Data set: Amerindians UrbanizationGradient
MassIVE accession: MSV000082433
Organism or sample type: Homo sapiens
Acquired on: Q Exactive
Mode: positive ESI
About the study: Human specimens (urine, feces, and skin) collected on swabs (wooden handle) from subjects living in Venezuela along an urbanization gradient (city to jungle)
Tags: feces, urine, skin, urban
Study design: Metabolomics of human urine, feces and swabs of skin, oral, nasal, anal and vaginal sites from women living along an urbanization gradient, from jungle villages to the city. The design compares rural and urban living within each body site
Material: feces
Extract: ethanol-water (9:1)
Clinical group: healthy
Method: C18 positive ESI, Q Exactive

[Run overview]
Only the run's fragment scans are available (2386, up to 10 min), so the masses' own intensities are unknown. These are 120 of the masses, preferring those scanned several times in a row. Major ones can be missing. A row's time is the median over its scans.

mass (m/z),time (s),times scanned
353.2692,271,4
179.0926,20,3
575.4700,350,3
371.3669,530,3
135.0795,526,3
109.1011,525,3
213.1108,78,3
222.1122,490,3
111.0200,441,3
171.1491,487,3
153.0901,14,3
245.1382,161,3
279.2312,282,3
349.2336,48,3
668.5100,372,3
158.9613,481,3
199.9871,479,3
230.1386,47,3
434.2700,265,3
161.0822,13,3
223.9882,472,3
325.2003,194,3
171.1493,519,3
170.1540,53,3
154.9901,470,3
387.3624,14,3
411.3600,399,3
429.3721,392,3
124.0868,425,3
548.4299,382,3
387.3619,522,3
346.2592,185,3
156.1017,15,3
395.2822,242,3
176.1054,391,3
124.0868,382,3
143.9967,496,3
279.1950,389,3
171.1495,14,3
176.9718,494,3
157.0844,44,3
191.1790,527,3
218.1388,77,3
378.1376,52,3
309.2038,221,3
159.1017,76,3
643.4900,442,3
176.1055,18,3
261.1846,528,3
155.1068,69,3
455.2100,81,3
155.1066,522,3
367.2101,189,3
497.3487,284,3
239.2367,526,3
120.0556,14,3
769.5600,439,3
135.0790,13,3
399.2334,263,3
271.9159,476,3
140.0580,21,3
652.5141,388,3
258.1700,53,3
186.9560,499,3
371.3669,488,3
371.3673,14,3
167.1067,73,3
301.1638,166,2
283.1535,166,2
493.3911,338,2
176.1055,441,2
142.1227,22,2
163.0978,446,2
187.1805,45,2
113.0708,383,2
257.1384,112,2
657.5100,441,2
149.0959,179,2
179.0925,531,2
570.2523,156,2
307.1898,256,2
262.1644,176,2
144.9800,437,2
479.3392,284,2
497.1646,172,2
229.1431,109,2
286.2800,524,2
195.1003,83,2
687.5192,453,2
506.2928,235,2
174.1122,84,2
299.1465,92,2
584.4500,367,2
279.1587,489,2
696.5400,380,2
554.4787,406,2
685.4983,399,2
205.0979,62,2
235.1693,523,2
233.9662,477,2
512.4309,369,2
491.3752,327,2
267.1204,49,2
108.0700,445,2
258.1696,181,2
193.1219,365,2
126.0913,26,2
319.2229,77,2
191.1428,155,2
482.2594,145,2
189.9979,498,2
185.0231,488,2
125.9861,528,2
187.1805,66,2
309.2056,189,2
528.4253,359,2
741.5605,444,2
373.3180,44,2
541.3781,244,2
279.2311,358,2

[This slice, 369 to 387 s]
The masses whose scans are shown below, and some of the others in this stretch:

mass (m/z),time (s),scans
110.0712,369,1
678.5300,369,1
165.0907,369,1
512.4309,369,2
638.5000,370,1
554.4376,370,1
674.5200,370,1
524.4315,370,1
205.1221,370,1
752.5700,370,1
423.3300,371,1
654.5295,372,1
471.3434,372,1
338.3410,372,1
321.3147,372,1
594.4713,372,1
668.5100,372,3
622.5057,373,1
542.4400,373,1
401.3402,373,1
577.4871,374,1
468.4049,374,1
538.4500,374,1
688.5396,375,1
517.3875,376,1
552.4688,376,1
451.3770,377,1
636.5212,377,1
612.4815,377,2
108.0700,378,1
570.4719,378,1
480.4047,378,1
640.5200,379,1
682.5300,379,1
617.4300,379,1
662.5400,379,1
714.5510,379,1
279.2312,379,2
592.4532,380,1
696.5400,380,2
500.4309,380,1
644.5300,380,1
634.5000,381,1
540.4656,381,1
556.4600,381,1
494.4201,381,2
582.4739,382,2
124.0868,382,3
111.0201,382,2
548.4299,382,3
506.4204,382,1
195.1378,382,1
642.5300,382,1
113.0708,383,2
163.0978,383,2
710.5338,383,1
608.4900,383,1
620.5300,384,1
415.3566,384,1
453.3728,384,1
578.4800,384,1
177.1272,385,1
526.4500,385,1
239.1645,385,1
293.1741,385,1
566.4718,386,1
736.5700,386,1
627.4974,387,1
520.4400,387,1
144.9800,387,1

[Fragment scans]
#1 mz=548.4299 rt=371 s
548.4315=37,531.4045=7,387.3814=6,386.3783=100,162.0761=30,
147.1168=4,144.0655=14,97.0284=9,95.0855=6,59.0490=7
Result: Tentative composition C33H58NO5+. (p = 0.78)

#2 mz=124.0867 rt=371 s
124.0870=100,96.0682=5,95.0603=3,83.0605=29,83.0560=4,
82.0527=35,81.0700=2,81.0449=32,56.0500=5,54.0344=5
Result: Composition C6H10N3+; not identified further. (p = 1.00)

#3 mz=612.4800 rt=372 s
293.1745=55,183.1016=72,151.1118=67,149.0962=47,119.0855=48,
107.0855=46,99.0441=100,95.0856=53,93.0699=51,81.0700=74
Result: Tentative composition C35H66NO7+. (p = 0.56)

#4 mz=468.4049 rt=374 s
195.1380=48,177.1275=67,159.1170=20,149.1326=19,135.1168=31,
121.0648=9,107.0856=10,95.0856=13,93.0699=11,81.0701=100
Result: C28H54NO4+; most likely C28H50O4 as [M+NH4]+. No structure assigned. (p = 0.93)

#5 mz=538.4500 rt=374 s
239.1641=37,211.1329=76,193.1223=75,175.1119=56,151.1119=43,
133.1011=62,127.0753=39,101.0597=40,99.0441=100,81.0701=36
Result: Tentative composition C32H60NO5+. This scan alone may not settle the call. (p = 0.78)

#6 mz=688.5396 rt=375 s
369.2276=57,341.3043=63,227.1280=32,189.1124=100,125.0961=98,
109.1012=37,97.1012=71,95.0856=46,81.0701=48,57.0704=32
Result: Tentative composition C38H74NO9+.

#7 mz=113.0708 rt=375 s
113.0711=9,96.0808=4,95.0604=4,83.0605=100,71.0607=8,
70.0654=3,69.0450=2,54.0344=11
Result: Composition C5H9N2O+; not identified further. (p = 1.00).
Ranked candidates for C5H8N2O [M+H]+: 2H-pyrimidin-1-ylmethanol, OCN1C=CC=NC1, p=0.24 | N#CCCN1COC1 (in silico), p=0.03 | other, p=0.73

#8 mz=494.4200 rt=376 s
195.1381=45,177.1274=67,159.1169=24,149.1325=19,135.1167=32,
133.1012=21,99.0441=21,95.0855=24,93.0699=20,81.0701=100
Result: C30H56NO4+; most likely C30H52O4 as [M+NH4]+. No structure assigned. (p = 0.92)

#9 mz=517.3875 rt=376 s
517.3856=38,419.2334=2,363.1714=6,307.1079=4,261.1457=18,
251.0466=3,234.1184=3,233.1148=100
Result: C30H54NaO5+; most likely C30H54O5 as [M+Na]+. No structure assigned. Another ion of the same compound would help confirm this. (p = 0.71)

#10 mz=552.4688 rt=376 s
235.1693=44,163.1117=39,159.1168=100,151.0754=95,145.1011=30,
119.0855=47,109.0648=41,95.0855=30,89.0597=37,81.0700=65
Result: Low-mass fragments fit 159.1168 C12H15+, 119.0855 C9H11+, 95.0855 C7H11+, 89.0597 C4H9O2+, 81.0700 C6H9+. Often a marker: 89.0597 (polyethylene glycol unit); isomers are possible.

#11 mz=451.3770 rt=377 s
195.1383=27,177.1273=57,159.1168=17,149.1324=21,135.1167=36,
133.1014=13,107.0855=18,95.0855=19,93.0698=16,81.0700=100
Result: Elutes with scan 4, and the two masses fit one molecule, C28H50O4, as [M+NH4]+ there and [M+H]+ here. The ion is then C28H51O4+.

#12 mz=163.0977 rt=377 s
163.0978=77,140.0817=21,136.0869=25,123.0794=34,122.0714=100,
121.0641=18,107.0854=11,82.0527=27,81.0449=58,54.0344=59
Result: Composition C8H11N4+; not identified further. (p = 1.00)

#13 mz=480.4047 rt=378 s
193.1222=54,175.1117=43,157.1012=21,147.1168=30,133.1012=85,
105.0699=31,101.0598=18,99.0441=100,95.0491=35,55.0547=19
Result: C29H54NO4+; most likely C29H50O4 as [M+NH4]+. No structure assigned. This scan alone may not settle the call. (p = 0.90)

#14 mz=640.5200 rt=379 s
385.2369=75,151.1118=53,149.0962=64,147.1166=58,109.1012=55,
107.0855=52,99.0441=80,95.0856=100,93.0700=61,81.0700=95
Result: Low-mass fragments fit 109.1012 C8H13+, 107.0855 C8H11+, 95.0856 C7H11+, 93.0700 C7H9+, 81.0700 C6H9+.

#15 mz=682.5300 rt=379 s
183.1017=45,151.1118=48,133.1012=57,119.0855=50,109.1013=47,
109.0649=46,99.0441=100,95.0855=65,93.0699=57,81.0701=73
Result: Low-mass fragments fit 119.0855 C9H11+, 109.1013 C8H13+, 95.0855 C7H11+, 93.0699 C7H9+, 81.0701 C6H9+.

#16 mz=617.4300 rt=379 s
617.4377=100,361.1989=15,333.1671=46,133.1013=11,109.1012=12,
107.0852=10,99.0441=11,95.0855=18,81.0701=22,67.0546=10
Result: Low-mass fragments fit 109.1012 C8H13+, 107.0852 C8H11+, 95.0855 C7H11+, 81.0701 C6H9+, 67.0546 C5H7+.

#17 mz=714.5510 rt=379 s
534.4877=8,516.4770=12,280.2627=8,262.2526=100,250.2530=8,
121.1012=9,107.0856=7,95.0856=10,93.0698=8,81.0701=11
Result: Tentatively the lipid HexCer 34:2;O3 (C40H75NO9, [M+H]+). (p = 0.61)

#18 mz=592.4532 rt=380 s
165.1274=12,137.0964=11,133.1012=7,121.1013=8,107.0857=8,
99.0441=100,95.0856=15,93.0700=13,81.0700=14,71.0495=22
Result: Low-mass fragments fit 107.0857 C8H11+, 95.0856 C7H11+, 93.0700 C7H9+, 81.0700 C6H9+, 71.0495 C4H7O+. Ranked ion formulas (unconfirmed): C35H62NO6+, score 0.23.

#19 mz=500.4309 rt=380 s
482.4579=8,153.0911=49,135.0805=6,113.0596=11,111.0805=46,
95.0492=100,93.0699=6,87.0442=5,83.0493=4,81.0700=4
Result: Low-mass fragments fit 93.0699 C7H9+. Ranked ion formulas (unconfirmed): C29H58NO5+, score 0.74.

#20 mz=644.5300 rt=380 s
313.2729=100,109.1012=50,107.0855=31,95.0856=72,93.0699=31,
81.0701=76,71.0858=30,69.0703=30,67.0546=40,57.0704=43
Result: Low-mass fragments fit 109.1012 C8H13+, 95.0856 C7H11+, 81.0701 C6H9+, 67.0546 C5H7+, 57.0704 C4H9+.

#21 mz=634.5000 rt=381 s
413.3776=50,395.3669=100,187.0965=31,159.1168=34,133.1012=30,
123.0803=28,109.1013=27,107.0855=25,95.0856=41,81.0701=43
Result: Low-mass fragments fit 159.1168 C12H15+, 109.1013 C8H13+, 107.0855 C8H11+, 95.0856 C7H11+, 81.0701 C6H9+. Ranked ion formulas (unconfirmed): C38H68NO6+, score 0.20.

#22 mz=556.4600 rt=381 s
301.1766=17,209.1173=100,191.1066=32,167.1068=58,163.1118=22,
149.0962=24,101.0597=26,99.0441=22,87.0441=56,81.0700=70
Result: C32H62NO6+; most likely C32H58O6 as [M+NH4]+. No structure assigned. (p = 0.84)

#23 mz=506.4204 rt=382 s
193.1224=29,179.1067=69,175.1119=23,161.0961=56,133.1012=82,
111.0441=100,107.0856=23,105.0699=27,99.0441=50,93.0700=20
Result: Tentative composition C31H56NO4+. (p = 0.77)

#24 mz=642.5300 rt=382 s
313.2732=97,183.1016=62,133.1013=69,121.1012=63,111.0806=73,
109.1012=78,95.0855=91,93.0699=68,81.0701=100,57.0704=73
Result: Tentative composition C37H72NO7+.

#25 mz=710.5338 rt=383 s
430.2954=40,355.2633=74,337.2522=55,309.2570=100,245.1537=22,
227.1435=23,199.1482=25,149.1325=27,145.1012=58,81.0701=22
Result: C44H72NO6+; most likely C44H71NO6 as [M+H]+. No structure assigned. (p = 0.93). Class: Steroids and steroid derivatives.
Ranked candidates for C44H71NO6 [M+H]+: CCCCCC=CCC=CCCCCCCCC(=O)OC1CCC2(C)C(CCC3C2CC(=O)C2(C)C(C(C)CCC(=O)NCC(=O)O)CCC32)C1 (in silico), p=0.20 | other, p=0.80

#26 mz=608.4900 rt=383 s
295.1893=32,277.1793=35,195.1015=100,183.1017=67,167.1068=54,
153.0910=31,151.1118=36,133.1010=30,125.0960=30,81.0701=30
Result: Low-mass fragments fit 81.0701 C6H9+. Ranked ion formulas (unconfirmed): C36H66NO6+, score 0.46.

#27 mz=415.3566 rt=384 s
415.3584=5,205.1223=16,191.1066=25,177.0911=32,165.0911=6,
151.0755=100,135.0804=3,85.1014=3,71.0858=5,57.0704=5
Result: Composition C28H47O2+; not identified further. (p = 0.99).
Ranked candidates for C28H46O2 [M+H]+: CC(C)=CCCC(C)CCCC(C)CCCC1(C)CCc2cc(O)c(C)c(C)c2O1, p=0.15 | CC(C)=CCCC(C)CCCC(C)CCCC1(C)CCc2c(C)c(O)cc(C)c2O1, p=0.07 | other, p=0.78

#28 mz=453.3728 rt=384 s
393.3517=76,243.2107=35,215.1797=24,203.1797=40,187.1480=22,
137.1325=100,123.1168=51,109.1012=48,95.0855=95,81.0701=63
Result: Composition C31H49O2+; not identified further. (p = 1.00)

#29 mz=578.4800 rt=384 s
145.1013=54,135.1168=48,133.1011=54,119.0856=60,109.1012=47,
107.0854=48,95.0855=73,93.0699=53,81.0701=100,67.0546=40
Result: Low-mass fragments fit 119.0856 C9H11+, 107.0854 C8H11+, 95.0855 C7H11+, 93.0699 C7H9+, 81.0701 C6H9+. Ranked ion formulas (unconfirmed): C35H64NO5+, score 0.34.

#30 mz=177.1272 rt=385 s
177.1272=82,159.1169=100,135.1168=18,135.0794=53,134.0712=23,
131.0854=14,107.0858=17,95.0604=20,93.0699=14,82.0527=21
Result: Composition C12H17O+; not identified further. (p = 1.00)

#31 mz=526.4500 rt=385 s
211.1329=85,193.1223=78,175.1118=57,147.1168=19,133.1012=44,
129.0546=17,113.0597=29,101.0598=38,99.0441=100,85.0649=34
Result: No annotation.

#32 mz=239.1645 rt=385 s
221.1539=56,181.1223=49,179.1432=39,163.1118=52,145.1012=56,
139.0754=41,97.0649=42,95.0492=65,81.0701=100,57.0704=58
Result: Composition C14H23O3+; not identified further. (p = 0.91)

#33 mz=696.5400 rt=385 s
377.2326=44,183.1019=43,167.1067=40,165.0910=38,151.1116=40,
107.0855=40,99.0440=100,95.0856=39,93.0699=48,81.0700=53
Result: Tentative composition C40H74NO8+. This scan alone may not settle the call. (p = 0.63)

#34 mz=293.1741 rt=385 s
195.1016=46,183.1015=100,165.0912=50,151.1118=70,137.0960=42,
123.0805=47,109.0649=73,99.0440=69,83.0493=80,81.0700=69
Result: Composition C17H25O4+; not identified further. (p = 0.98)

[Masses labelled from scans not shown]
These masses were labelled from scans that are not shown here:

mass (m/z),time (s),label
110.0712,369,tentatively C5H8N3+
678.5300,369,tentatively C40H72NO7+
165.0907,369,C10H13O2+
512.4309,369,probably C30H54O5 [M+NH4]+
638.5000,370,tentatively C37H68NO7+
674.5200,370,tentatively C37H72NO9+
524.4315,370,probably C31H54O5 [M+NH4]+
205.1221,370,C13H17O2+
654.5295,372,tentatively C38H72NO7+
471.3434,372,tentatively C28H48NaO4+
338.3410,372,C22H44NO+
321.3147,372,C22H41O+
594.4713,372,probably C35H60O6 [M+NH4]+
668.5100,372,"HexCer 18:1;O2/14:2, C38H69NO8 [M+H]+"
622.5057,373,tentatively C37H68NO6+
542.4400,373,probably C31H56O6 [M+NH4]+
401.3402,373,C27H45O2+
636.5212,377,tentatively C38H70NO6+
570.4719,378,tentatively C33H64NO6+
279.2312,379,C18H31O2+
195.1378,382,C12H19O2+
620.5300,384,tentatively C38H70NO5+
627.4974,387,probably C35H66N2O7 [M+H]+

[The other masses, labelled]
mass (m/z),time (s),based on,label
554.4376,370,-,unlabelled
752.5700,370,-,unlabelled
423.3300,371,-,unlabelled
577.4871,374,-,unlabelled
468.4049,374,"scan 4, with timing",probably [M+NH4]+ of the molecule that gives 451.3770 (C28H50O4)
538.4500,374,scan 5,tentatively C32H60NO5+
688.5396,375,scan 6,tentatively C38H74NO9+
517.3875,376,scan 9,probably C30H54O5 [M+Na]+
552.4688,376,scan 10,unlabelled
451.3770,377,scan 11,probably C28H50O4 [M+H]+
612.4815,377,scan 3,tentatively C35H66NO7+
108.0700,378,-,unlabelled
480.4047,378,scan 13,probably C29H50O4 [M+NH4]+
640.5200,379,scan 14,unlabelled
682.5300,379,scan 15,unlabelled
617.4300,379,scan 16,unlabelled
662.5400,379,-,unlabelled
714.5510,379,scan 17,"tentatively HexCer 34:2;O3, C40H75NO9 [M+H]+"
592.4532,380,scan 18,unlabelled
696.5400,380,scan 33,tentatively C40H74NO8+
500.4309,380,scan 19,unlabelled
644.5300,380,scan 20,unlabelled
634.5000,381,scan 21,unlabelled
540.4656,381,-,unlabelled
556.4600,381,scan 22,probably C32H58O6 [M+NH4]+
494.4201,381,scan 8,probably C30H52O4 [M+NH4]+
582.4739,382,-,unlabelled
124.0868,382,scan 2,C6H10N3+
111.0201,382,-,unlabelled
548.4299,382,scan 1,tentatively C33H58NO5+
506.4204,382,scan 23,tentatively C31H56NO4+
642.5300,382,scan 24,tentatively C37H72NO7+
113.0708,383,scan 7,C5H9N2O+
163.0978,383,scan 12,C8H11N4+
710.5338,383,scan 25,probably C44H71NO6 [M+H]+
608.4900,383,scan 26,unlabelled
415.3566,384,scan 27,C28H47O2+
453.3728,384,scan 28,C31H49O2+
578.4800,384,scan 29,unlabelled
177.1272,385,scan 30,C12H17O+
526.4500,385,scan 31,unlabelled
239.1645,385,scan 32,C14H23O3+
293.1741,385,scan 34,C17H25O4+
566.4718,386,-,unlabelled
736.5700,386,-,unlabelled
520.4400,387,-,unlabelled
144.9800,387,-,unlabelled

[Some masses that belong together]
- At 377 s, 2 masses probably come from one molecule, C28H50O4: 451.3770 [M+H]+ and 468.4049 [M+NH4]+.